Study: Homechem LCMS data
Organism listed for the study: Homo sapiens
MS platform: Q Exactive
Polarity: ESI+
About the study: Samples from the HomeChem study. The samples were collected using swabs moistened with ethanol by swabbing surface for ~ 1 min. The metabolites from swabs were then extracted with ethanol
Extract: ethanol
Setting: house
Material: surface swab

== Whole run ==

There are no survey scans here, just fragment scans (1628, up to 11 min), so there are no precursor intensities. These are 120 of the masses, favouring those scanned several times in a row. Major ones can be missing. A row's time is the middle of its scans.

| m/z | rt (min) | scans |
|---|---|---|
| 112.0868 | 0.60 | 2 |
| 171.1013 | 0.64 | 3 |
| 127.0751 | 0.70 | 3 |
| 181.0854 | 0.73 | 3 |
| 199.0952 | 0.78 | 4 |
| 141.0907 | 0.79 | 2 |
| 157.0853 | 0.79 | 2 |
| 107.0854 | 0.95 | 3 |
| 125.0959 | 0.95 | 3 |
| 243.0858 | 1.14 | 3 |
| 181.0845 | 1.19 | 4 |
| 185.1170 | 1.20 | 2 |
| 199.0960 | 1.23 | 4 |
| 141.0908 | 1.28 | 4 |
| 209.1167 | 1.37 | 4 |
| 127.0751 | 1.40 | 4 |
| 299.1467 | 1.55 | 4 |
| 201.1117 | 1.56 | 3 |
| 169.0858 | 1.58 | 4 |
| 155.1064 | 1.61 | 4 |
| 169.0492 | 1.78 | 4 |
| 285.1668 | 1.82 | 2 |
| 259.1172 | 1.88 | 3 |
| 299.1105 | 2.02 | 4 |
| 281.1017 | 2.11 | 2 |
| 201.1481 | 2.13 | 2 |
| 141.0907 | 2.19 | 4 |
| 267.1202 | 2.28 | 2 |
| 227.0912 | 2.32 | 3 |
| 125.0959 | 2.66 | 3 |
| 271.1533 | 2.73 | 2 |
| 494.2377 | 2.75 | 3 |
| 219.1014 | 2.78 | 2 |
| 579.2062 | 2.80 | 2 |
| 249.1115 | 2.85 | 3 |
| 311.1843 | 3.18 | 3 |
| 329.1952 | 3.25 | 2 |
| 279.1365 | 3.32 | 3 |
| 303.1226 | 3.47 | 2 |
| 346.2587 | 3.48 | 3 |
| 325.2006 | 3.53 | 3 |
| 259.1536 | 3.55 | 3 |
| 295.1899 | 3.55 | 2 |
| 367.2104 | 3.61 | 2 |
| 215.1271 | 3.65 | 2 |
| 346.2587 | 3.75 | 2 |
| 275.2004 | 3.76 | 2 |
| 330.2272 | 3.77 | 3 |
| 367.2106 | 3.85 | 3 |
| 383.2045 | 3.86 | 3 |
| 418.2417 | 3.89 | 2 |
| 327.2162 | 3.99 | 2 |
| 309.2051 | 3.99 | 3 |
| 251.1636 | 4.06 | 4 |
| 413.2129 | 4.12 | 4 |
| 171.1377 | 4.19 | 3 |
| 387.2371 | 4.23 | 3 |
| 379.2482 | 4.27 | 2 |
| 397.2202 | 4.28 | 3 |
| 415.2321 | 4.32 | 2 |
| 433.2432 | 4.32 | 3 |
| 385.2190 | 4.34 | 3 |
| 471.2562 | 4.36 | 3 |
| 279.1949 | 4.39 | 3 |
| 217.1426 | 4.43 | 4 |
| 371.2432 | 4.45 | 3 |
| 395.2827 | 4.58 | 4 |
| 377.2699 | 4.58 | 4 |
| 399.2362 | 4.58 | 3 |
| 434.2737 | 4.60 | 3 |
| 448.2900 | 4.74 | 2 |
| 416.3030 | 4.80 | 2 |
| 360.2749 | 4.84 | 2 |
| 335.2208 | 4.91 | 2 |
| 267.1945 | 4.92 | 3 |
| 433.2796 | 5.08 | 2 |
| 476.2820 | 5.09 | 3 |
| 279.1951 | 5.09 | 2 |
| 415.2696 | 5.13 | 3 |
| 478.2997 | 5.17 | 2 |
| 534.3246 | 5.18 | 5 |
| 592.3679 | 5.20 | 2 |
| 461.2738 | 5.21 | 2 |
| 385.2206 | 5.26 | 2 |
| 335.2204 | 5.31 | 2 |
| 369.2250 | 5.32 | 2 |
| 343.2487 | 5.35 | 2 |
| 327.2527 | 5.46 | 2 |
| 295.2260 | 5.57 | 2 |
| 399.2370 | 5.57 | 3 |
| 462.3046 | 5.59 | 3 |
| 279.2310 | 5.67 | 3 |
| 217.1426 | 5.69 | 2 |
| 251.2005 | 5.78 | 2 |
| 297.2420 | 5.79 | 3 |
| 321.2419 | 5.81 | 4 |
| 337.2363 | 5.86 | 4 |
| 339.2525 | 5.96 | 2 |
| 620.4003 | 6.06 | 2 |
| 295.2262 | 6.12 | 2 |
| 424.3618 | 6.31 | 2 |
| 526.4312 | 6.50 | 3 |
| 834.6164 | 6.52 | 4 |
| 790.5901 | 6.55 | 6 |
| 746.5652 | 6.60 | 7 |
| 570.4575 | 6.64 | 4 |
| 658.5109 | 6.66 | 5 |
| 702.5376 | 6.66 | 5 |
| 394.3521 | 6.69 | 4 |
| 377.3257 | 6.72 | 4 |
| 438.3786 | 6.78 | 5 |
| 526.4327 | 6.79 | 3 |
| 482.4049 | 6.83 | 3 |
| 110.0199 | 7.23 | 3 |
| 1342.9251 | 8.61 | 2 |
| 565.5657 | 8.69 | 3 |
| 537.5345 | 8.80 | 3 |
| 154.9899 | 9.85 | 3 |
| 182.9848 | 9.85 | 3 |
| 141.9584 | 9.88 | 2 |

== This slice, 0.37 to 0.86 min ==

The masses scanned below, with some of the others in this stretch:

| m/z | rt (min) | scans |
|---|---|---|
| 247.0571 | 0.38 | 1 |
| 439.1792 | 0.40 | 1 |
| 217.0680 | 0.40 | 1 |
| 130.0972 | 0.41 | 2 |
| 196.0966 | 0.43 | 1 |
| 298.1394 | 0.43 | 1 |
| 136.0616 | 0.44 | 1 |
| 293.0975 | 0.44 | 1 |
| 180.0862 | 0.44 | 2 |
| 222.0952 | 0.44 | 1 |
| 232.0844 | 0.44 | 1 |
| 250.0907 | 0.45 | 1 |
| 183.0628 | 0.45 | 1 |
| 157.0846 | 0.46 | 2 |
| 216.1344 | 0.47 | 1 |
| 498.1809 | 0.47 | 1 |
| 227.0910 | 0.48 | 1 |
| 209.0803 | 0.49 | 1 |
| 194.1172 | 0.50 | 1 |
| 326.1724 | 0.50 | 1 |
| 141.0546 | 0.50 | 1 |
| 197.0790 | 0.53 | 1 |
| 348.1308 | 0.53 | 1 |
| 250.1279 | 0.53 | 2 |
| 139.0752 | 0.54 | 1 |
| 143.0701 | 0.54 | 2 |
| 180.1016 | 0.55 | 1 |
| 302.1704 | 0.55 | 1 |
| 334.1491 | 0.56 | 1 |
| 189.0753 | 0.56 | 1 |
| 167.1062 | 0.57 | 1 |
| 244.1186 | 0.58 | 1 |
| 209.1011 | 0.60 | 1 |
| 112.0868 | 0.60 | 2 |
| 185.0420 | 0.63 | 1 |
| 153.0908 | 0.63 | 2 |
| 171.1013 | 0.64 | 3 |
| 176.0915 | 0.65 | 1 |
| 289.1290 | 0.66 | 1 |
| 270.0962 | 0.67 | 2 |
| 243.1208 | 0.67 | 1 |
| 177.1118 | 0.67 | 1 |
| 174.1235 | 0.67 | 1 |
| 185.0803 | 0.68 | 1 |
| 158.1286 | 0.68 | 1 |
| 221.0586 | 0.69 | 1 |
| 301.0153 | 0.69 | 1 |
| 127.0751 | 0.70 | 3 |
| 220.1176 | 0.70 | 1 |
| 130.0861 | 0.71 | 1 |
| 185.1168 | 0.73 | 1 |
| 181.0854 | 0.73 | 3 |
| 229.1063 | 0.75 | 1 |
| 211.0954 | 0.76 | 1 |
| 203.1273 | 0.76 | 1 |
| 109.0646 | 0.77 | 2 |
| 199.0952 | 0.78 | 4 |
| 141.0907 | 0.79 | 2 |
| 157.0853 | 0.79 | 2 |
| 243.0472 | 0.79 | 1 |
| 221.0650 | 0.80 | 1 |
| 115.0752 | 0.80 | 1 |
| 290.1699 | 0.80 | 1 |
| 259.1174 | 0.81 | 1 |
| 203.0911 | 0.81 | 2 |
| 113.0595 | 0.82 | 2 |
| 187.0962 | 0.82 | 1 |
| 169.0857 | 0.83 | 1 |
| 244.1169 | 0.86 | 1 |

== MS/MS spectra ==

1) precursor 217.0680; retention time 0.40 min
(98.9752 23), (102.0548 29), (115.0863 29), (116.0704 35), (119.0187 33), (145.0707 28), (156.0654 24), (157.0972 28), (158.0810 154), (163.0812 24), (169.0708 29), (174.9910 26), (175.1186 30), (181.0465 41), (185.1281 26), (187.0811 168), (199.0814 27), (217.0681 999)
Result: Best ion formula, uncertain: C7H14NaO6+. The call may need more than this one scan.

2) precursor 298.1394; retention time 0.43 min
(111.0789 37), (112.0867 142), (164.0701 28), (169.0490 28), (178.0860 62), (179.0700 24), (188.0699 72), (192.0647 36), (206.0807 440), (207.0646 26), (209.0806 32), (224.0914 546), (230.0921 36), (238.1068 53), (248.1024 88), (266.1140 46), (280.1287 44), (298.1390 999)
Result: Composition C13H20N3O5+; not identified further. Estimated probability 0.98.
Peak assignments:
m/z 112.0867 C5H10N3+
m/z 164.0701 C9H10NO2+
m/z 169.0490 C8H9O4+
m/z 178.0860 C10H12NO2+
m/z 179.0700 C10H11O3+
m/z 188.0699 C11H10NO2+
m/z 192.0647 C10H10NO3+
m/z 206.0807 C11H12NO3+
m/z 207.0646 C11H11O4+
m/z 209.0806 C11H13O4+
m/z 224.0914 C11H14NO4+
m/z 230.0921 C12H12N3O2+
m/z 238.1068 C12H16NO4+
m/z 248.1024 C12H14N3O3+
m/z 266.1140 C12H16N3O4+
m/z 280.1287 C13H18N3O4+
m/z 298.1390 C13H20N3O5+ (precursor)

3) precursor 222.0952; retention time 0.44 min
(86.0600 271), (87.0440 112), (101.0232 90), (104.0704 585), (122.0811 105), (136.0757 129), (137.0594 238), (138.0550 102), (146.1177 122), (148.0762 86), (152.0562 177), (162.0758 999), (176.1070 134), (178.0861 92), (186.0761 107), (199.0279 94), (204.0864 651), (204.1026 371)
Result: By mass alone: 162.0758 C6H12NO4+, 136.0757 C8H10NO+, 122.0811 C4H12NO3+, 104.0704 C4H10NO2+, 101.0232 C4H5O3+, 87.0440 C4H7O2+, 86.0600 C4H8NO+.

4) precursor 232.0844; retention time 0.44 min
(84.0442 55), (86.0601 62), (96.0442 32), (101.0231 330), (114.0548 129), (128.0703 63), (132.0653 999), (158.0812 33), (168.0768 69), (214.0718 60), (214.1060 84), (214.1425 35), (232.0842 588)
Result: By mass alone: 168.0768 C7H10N3O2+, 128.0703 C6H10NO2+, 114.0548 C5H8NO2+, 86.0601 C4H8NO+, 84.0442 C4H6NO+.

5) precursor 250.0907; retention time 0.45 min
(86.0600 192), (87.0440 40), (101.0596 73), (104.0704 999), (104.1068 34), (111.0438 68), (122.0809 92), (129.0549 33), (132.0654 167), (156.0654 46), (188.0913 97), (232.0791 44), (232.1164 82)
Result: By mass alone: 132.0654 C5H10NO3+, 122.0809 C4H12NO3+, 111.0438 C6H7O2+, 104.0704 C4H10NO2+, 101.0596 C5H9O2+, 86.0600 C4H8NO+. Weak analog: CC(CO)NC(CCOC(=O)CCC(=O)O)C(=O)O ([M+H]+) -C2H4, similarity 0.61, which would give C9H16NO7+.

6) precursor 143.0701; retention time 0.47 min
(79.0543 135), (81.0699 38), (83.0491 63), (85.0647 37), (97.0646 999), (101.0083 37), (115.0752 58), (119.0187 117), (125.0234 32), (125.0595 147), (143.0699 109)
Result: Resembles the [M+H-H2O]+ spectrum of Sebacic acid (O=C(O)CCCCCCCCC(=O)O, m/z 185.1172); the precursor differs by -C3H6. Ion formula C7H11O3+. Treat the relationship as a lead only.
Peak assignments:
m/z 79.0543 C6H7+
m/z 81.0699 C6H9+
m/z 83.0491 C5H7O+
m/z 85.0647 C5H9O+
m/z 97.0646 C6H9O+
m/z 115.0752 C6H11O2+
m/z 125.0595 C7H9O2+
m/z 143.0699 C7H11O3+ (precursor)

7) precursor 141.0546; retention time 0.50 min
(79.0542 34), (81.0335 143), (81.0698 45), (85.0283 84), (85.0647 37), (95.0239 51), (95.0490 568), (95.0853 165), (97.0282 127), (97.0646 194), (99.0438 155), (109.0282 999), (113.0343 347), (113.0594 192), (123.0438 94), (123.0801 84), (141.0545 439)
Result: Composition C7H9O3+; not identified further. Estimated probability 1.00.
Peak assignments:
m/z 81.0335 C5H5O+
m/z 85.0283 C4H5O2+
m/z 95.0490 C6H7O+
m/z 97.0282 C5H5O2+
m/z 97.0646 C6H9O+
m/z 99.0438 C5H7O2+
m/z 109.0282 C6H5O2+
m/z 113.0594 C6H9O2+
m/z 123.0438 C7H7O2+
m/z 141.0545 C7H9O3+ (precursor)

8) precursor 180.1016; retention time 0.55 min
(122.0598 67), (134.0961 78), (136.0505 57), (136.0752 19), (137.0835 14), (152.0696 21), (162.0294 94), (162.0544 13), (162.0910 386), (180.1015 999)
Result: Likely formula C10H13NO2 ([M+H]+, ion C10H14NO2+). Estimated probability 0.71.
Peak assignments:
m/z 122.0598 C7H8NO+
m/z 134.0961 C9H12N+
m/z 136.0752 C8H10NO+
m/z 152.0696 C8H10NO2+
m/z 162.0910 C10H12NO+
m/z 180.1015 C10H14NO2+ (precursor)

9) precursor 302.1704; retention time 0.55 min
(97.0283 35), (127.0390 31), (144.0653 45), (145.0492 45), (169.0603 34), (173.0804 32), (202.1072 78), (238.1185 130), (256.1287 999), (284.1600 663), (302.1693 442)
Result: C13H24N3O5+ fits the precursor's mass; [M+H]+ of C13H23N3O5. Structure not assigned.
Peak assignments:
m/z 144.0653 C6H10NO3+
m/z 145.0492 C6H9O4+
m/z 202.1072 C9H16NO4+
m/z 238.1185 C11H16N3O3+
m/z 256.1287 C11H18N3O4+
m/z 284.1600 C13H22N3O4+
m/z 302.1693 C13H24N3O5+ (precursor)

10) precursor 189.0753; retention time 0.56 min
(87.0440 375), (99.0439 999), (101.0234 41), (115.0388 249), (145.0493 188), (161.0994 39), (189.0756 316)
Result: Composition C8H13O5+; not identified further. Estimated probability 1.00.
Peak assignments:
m/z 87.0440 C4H7O2+
m/z 99.0439 C5H7O2+
m/z 101.0234 C4H5O3+
m/z 115.0388 C5H7O3+
m/z 145.0493 C6H9O4+
m/z 189.0756 C8H13O5+ (precursor)

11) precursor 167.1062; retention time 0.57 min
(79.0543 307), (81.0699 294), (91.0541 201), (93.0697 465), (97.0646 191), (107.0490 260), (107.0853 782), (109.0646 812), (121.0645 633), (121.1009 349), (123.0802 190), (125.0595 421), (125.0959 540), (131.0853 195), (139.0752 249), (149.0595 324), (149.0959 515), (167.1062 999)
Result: Composition C10H15O2+; not identified further. Estimated probability 1.00.
Peak assignments:
m/z 79.0543 C6H7+
m/z 81.0699 C6H9+
m/z 91.0541 C7H7+
m/z 93.0697 C7H9+
m/z 97.0646 C6H9O+
m/z 107.0490 C7H7O+
m/z 107.0853 C8H11+
m/z 109.0646 C7H9O+
m/z 121.0645 C8H9O+
m/z 125.0595 C7H9O2+
m/z 131.0853 C10H11+
m/z 139.0752 C8H11O2+
m/z 149.0959 C10H13O+
m/z 167.1062 C10H15O2+ (precursor)

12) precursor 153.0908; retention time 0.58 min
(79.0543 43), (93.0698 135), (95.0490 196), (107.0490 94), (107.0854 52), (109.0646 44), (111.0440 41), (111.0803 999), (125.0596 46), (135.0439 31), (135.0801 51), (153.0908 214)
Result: Composition C9H13O2+; not identified further. Estimated probability 1.00.
Peak assignments:
m/z 79.0543 C6H7+
m/z 93.0698 C7H9+
m/z 95.0490 C6H7O+
m/z 107.0490 C7H7O+
m/z 107.0854 C8H11+
m/z 109.0646 C7H9O+
m/z 111.0440 C6H7O2+
m/z 111.0803 C7H11O+
m/z 125.0596 C7H9O2+
m/z 153.0908 C9H13O2+ (precursor)

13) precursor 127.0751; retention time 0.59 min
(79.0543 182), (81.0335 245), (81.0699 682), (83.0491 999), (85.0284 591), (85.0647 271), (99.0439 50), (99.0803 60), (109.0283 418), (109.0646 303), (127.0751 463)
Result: Composition C7H11O2+; not identified further. Estimated probability 1.00.
Peak assignments:
m/z 79.0543 C6H7+
m/z 81.0335 C5H5O+
m/z 81.0699 C6H9+
m/z 83.0491 C5H7O+
m/z 85.0284 C4H5O2+
m/z 85.0647 C5H9O+
m/z 99.0439 C5H7O2+
m/z 99.0803 C6H11O+
m/z 109.0646 C7H9O+
m/z 127.0751 C7H11O2+ (precursor)

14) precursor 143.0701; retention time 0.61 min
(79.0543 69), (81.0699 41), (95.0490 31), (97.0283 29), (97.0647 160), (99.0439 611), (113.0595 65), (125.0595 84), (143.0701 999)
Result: Composition C7H11O3+; not identified further. Estimated probability 0.99.
Peak assignments:
m/z 79.0543 C6H7+
m/z 81.0699 C6H9+
m/z 95.0490 C6H7O+
m/z 97.0283 C5H5O2+
m/z 97.0647 C6H9O+
m/z 99.0439 C5H7O2+
m/z 113.0595 C6H9O2+
m/z 125.0595 C7H9O2+
m/z 143.0701 C7H11O3+ (precursor)

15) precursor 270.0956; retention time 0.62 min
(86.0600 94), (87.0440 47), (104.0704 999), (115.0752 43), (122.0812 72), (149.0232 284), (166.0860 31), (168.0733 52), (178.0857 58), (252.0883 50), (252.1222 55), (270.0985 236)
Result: Likely formula C12H15NO6 ([M+H]+, ion C12H16NO6+). Estimated probability 0.98. Class: Benzene and substituted derivatives.
Peak assignments:
m/z 86.0600 C4H8NO+
m/z 87.0440 C4H7O2+
m/z 104.0704 C4H10NO2+
m/z 115.0752 C6H11O2+
m/z 122.0812 C4H12NO3+
m/z 149.0232 C8H5O3+
m/z 178.0857 C10H12NO2+
m/z 270.0985 C12H16NO6+ (precursor)

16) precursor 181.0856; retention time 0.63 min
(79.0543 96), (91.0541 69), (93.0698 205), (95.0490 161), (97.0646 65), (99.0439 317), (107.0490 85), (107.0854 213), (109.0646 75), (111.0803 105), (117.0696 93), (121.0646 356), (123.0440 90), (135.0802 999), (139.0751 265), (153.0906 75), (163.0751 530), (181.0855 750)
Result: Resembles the [M+H-H2O]+ spectrum of 3,4-dihydroxyphenylglycol (OCC(O)c1ccc(O)c(O)c1, m/z 153.0546); the precursor differs by +C2H4. That gives C10H13O3+. Treat the relationship as a lead only.
Peak assignments:
m/z 79.0543 C6H7+
m/z 93.0698 C7H9+
m/z 95.0490 C6H7O+
m/z 97.0646 C6H9O+
m/z 107.0490 C7H7O+
m/z 107.0854 C8H11+
m/z 111.0803 C7H11O+
m/z 121.0646 C8H9O+
m/z 123.0440 C7H7O2+
m/z 139.0751 C8H11O2+
m/z 153.0906 C9H13O2+
m/z 163.0751 C10H11O2+
m/z 181.0855 C10H13O3+ (precursor)

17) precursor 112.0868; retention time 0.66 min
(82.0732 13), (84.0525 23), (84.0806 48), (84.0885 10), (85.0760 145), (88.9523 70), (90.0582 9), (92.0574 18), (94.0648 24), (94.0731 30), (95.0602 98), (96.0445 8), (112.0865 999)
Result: Likely formula C5H9N3 ([M+H]+, ion C5H10N3+). Estimated probability 0.94.
Structure candidates for C5H9N3 [M+H]+, most likely first:
Histamine, NCCc1c[nH]cn1, p=0.24
none of these, p=0.76
Peak assignments:
m/z 85.0760 C4H9N2+
m/z 95.0602 C5H7N2+
m/z 112.0865 C5H10N3+ (precursor)

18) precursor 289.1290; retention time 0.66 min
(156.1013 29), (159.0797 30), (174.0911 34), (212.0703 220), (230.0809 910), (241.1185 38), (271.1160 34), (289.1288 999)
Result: Best ion formula, uncertain: C14H17N4O3+. Estimated probability 0.51.
Peak assignments:
m/z 212.0703 C13H10NO2+
m/z 230.0809 C13H12NO3+
m/z 289.1288 C14H17N4O3+ (precursor)

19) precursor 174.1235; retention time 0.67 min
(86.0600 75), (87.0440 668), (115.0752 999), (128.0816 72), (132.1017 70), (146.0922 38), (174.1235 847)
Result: Likely formula C7H15N3O2 ([M+H]+, ion C7H16N3O2+). Estimated probability 0.99.
Structure candidates for C7H15N3O2 [M+H]+, most likely first:
ethyl 4-(diaminomethylideneamino)butanoate, CCOC(=O)CCCNC(=N)N (in silico), p=0.17
none of these, p=0.83
Peak assignments:
m/z 86.0600 C4H8NO+
m/z 87.0440 C4H7O2+
m/z 115.0752 C6H11O2+
m/z 128.0816 C5H10N3O+
m/z 132.1017 C6H14NO2+
m/z 174.1235 C7H16N3O2+ (precursor)

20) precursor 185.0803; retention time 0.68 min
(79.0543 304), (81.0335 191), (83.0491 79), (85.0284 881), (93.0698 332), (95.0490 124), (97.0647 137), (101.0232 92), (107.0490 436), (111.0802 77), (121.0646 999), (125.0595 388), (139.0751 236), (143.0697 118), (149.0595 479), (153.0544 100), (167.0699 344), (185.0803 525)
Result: Composition C9H13O4+; not identified further. Estimated probability 1.00.
Peak assignments:
m/z 79.0543 C6H7+
m/z 81.0335 C5H5O+
m/z 83.0491 C5H7O+
m/z 85.0284 C4H5O2+
m/z 93.0698 C7H9+
m/z 95.0490 C6H7O+
m/z 97.0647 C6H9O+
m/z 101.0232 C4H5O3+
m/z 107.0490 C7H7O+
m/z 111.0802 C7H11O+
m/z 121.0646 C8H9O+
m/z 125.0595 C7H9O2+
m/z 139.0751 C8H11O2+
m/z 143.0697 C7H11O3+
m/z 149.0595 C9H9O2+
m/z 153.0544 C8H9O3+
m/z 167.0699 C9H11O3+
m/z 185.0803 C9H13O4+ (precursor)

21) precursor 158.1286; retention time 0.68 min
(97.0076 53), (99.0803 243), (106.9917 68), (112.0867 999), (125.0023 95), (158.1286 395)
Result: Composition C7H16N3O+; not identified further. Estimated probability 0.98.
Peak assignments:
m/z 99.0803 C6H11O+
m/z 112.0867 C5H10N3+
m/z 158.1286 C7H16N3O+ (precursor)

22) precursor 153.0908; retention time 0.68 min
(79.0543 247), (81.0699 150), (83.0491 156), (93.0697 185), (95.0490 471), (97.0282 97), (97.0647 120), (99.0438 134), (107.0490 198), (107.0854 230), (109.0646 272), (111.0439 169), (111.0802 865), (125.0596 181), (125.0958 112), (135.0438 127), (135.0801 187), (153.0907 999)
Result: Composition C9H13O2+; not identified further. Estimated probability 1.00.
Peak assignments:
m/z 79.0543 C6H7+
m/z 81.0699 C6H9+
m/z 83.0491 C5H7O+
m/z 93.0697 C7H9+
m/z 95.0490 C6H7O+
m/z 97.0282 C5H5O2+
m/z 97.0647 C6H9O+
m/z 99.0438 C5H7O2+
m/z 107.0490 C7H7O+
m/z 107.0854 C8H11+
m/z 109.0646 C7H9O+
m/z 111.0439 C6H7O2+
m/z 111.0802 C7H11O+
m/z 125.0596 C7H9O2+
m/z 153.0907 C9H13O2+ (precursor)

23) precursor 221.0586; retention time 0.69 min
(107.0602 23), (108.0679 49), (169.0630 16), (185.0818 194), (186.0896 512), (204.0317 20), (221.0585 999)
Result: Composition C10H10ClN4+; not identified further. Estimated probability 1.00.
Peak assignments:
m/z 107.0602 C6H7N2+
m/z 185.0818 C10H9N4+
m/z 186.0896 C10H10N4+•
m/z 221.0585 C10H10ClN4+ (precursor)

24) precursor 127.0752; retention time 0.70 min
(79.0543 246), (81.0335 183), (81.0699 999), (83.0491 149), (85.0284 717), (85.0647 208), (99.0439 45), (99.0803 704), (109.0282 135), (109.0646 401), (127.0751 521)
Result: Composition C7H11O2+; not identified further. Estimated probability 1.00.
Peak assignments:
m/z 79.0543 C6H7+
m/z 81.0335 C5H5O+
m/z 81.0699 C6H9+
m/z 83.0491 C5H7O+
m/z 85.0284 C4H5O2+
m/z 85.0647 C5H9O+
m/z 99.0439 C5H7O2+
m/z 99.0803 C6H11O+
m/z 109.0646 C7H9O+
m/z 127.0751 C7H11O2+ (precursor)

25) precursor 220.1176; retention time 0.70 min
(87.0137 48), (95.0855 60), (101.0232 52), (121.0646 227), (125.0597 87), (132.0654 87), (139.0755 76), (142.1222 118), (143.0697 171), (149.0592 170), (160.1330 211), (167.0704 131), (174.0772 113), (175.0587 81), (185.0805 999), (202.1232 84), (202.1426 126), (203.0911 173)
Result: Composition C9H18NO5+; not identified further. Estimated probability 1.00.
Peak assignments:
m/z 95.0855 C7H11+
m/z 101.0232 C4H5O3+
m/z 121.0646 C8H9O+
m/z 125.0597 C7H9O2+
m/z 139.0755 C8H11O2+
m/z 143.0697 C7H11O3+
m/z 149.0592 C9H9O2+
m/z 167.0704 C9H11O3+
m/z 185.0805 C9H13O4+
m/z 203.0911 C9H15O5+

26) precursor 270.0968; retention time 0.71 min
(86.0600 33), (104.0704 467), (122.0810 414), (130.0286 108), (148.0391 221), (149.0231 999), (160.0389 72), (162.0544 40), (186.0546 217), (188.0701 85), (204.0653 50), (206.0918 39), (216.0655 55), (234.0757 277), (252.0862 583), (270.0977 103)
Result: Tentatively O=C(O)c1ccccc1C(=O)NC(CO)(CO)CO or a related isomer (C12H15NO6, [M+H]+). Estimated probability 0.51. Class: Benzene and substituted derivatives.
Structure candidates for C12H15NO6 [M+H]+, most likely first:
O=C(O)c1ccccc1C(=O)NC(CO)(CO)CO, p=0.37
none of these, p=0.63
Peak assignments:
m/z 104.0704 C4H10NO2+
m/z 122.0810 C4H12NO3+
m/z 148.0391 C8H6NO2+
m/z 149.0231 C8H5O3+
m/z 160.0389 C9H6NO2+
m/z 162.0544 C9H8NO2+
m/z 186.0546 C11H8NO2+
m/z 188.0701 C11H10NO2+
m/z 204.0653 C11H10NO3+
m/z 216.0655 C12H10NO3+
m/z 234.0757 C12H12NO4+
m/z 252.0862 C12H14NO5+
m/z 270.0977 C12H16NO6+ (precursor)

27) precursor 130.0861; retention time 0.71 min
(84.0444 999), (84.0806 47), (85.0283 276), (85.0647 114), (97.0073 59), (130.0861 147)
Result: Composition C6H12NO2+; not identified further. Estimated probability 1.00.
Peak assignments:
m/z 84.0444 C4H6NO+
m/z 84.0806 C5H10N+
m/z 85.0283 C4H5O2+
m/z 85.0647 C5H9O+
m/z 130.0861 C6H12NO2+ (precursor)

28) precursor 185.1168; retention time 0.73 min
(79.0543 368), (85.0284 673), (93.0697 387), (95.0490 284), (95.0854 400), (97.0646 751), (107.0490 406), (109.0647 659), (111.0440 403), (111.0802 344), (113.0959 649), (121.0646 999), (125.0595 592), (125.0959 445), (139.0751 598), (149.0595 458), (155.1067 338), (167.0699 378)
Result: Likely formula C10H16O3 ([M+H]+, ion C10H17O3+). Estimated probability 0.79.
Peak assignments:
m/z 79.0543 C6H7+
m/z 85.0284 C4H5O2+
m/z 93.0697 C7H9+
m/z 95.0490 C6H7O+
m/z 95.0854 C7H11+
m/z 97.0646 C6H9O+
m/z 107.0490 C7H7O+
m/z 109.0647 C7H9O+
m/z 111.0440 C6H7O2+
m/z 111.0802 C7H11O+
m/z 113.0959 C7H13O+
m/z 121.0646 C8H9O+
m/z 125.0595 C7H9O2+
m/z 139.0751 C8H11O2+
m/z 155.1067 C9H15O2+

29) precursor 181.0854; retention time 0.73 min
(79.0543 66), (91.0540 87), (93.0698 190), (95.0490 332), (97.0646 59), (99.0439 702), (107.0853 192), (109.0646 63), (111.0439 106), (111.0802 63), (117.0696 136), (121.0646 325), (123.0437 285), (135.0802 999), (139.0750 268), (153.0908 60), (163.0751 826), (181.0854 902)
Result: Composition C10H13O3+; not identified further. Estimated probability 1.00.
Peak assignments:
m/z 79.0543 C6H7+
m/z 91.0540 C7H7+
m/z 93.0698 C7H9+
m/z 95.0490 C6H7O+
m/z 97.0646 C6H9O+
m/z 99.0439 C5H7O2+
m/z 107.0853 C8H11+
m/z 109.0646 C7H9O+
m/z 111.0439 C6H7O2+
m/z 111.0802 C7H11O+
m/z 117.0696 C9H9+
m/z 121.0646 C8H9O+
m/z 123.0437 C7H7O2+
m/z 139.0750 C8H11O2+
m/z 153.0908 C9H13O2+
m/z 163.0751 C10H11O2+
m/z 181.0854 C10H13O3+ (precursor)

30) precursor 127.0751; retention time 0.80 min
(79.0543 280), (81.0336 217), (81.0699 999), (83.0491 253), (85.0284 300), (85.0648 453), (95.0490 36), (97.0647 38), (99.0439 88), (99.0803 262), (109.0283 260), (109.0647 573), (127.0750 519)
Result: Composition C7H11O2+; not identified further. Estimated probability 1.00.
Peak assignments:
m/z 79.0543 C6H7+
m/z 81.0336 C5H5O+
m/z 81.0699 C6H9+
m/z 83.0491 C5H7O+
m/z 85.0284 C4H5O2+
m/z 85.0648 C5H9O+
m/z 99.0439 C5H7O2+
m/z 99.0803 C6H11O+
m/z 109.0647 C7H9O+
m/z 127.0750 C7H11O2+ (precursor)

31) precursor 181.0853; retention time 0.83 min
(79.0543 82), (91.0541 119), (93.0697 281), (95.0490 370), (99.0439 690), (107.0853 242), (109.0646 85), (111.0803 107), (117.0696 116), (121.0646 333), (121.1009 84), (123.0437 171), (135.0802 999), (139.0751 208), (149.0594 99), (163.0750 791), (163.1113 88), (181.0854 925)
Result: Composition C10H13O3+; not identified further. Estimated probability 1.00.
Peak assignments:
m/z 79.0543 C6H7+
m/z 91.0541 C7H7+
m/z 93.0697 C7H9+
m/z 95.0490 C6H7O+
m/z 99.0439 C5H7O2+
m/z 107.0853 C8H11+
m/z 109.0646 C7H9O+
m/z 111.0803 C7H11O+
m/z 117.0696 C9H9+
m/z 121.0646 C8H9O+
m/z 123.0437 C7H7O2+
m/z 139.0751 C8H11O2+
m/z 149.0594 C9H9O2+
m/z 163.0750 C10H11O2+
m/z 181.0854 C10H13O3+ (precursor)

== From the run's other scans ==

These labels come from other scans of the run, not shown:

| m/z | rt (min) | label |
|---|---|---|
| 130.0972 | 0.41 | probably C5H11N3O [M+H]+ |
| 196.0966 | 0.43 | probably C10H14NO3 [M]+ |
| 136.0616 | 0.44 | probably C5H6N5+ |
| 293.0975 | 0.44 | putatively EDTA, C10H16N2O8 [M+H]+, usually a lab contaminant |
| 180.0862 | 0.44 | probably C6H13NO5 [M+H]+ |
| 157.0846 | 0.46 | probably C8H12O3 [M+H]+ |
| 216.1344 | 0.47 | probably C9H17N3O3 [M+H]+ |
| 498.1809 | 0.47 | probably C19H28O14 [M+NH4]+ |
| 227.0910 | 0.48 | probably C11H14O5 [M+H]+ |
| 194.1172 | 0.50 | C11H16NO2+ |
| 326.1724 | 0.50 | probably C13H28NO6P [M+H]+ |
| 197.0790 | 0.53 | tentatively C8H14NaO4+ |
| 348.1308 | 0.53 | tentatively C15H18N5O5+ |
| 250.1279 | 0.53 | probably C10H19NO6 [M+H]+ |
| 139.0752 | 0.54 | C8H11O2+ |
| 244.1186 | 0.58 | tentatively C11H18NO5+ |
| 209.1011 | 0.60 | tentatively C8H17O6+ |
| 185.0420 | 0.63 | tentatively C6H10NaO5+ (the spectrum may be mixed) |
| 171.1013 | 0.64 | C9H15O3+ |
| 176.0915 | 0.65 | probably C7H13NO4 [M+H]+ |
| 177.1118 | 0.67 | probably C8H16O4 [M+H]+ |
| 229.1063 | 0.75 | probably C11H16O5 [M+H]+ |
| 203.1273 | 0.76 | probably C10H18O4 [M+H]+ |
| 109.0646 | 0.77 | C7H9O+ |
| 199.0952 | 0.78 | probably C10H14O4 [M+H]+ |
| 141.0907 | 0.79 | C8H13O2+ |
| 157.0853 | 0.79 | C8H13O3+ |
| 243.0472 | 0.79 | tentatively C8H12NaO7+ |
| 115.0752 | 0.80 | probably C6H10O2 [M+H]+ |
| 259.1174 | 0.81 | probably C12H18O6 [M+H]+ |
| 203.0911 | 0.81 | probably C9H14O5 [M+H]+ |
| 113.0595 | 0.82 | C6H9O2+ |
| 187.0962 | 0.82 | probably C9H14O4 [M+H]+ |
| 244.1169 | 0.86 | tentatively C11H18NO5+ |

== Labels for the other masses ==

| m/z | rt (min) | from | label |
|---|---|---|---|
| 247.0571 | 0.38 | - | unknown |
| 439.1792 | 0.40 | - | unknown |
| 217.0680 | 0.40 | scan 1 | tentatively C7H14NaO6+ |
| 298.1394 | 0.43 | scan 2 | C13H20N3O5+ |
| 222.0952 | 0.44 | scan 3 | unknown |
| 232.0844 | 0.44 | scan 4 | unknown |
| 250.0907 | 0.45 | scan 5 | unknown |
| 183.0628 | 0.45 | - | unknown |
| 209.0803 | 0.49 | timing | probably [M+H-H2O]+ of the molecule that gives 227.0910 (C11H14O5) |
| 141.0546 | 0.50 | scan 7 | C7H9O3+ |
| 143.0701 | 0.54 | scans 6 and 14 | C7H11O3+ |
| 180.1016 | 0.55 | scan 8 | probably C10H13NO2 [M+H]+ |
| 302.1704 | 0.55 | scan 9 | probably C13H23N3O5 [M+H]+ |
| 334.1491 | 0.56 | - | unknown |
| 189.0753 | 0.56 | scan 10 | C8H13O5+ |
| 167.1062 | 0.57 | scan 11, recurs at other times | C10H15O2+ (perhaps background, or a peak's tail) |
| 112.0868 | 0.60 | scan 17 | probably C5H9N3 [M+H]+ |
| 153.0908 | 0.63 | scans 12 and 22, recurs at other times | C9H13O2+ (perhaps background, or a peak's tail) |
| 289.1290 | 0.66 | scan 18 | tentatively C14H17N4O3+ |
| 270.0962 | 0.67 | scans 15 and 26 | tentatively O=C(O)c1ccccc1C(=O)NC(CO)(CO)CO or an isomer, C12H15NO6 [M+H]+ |
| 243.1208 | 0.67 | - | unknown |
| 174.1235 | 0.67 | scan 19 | probably C7H15N3O2 [M+H]+ |
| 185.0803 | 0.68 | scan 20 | C9H13O4+ |
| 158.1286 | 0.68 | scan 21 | C7H16N3O+ |
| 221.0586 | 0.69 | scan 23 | C10H10ClN4+ |
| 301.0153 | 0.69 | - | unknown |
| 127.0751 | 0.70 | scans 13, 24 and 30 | C7H11O2+ |
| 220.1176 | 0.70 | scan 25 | C9H18NO5+ |
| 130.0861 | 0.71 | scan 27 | C6H12NO2+ |
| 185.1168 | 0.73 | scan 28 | probably C10H16O3 [M+H]+ |
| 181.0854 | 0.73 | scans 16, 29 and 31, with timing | probably [M+H-H2O]+ of the molecule that gives 199.0952 (C10H14O4) |
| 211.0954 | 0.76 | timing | probably [M+H-H2O]+ of the molecule that gives 229.1063 (C11H16O5) |
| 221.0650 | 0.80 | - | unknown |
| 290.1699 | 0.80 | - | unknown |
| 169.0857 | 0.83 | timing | probably [M+H-H2O]+ of the molecule that gives 187.0962 (C9H14O4) |

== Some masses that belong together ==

- At 0.48 min, 2 masses probably come from one molecule, C11H14O5: 227.0910 [M+H]+ and 209.0803 [M+H-H2O]+.
- At 0.75 min, 2 masses probably come from one molecule, C11H16O5: 229.1063 [M+H]+ and 211.0954 [M+H-H2O]+.
- At 0.78 min, 2 masses probably come from one molecule, C10H14O4: 199.0952 [M+H]+ and 181.0854 [M+H-H2O]+.
- At 0.82 min, 2 masses probably come from one molecule, C9H14O4: 187.0962 [M+H]+ and 169.0857 [M+H-H2O]+.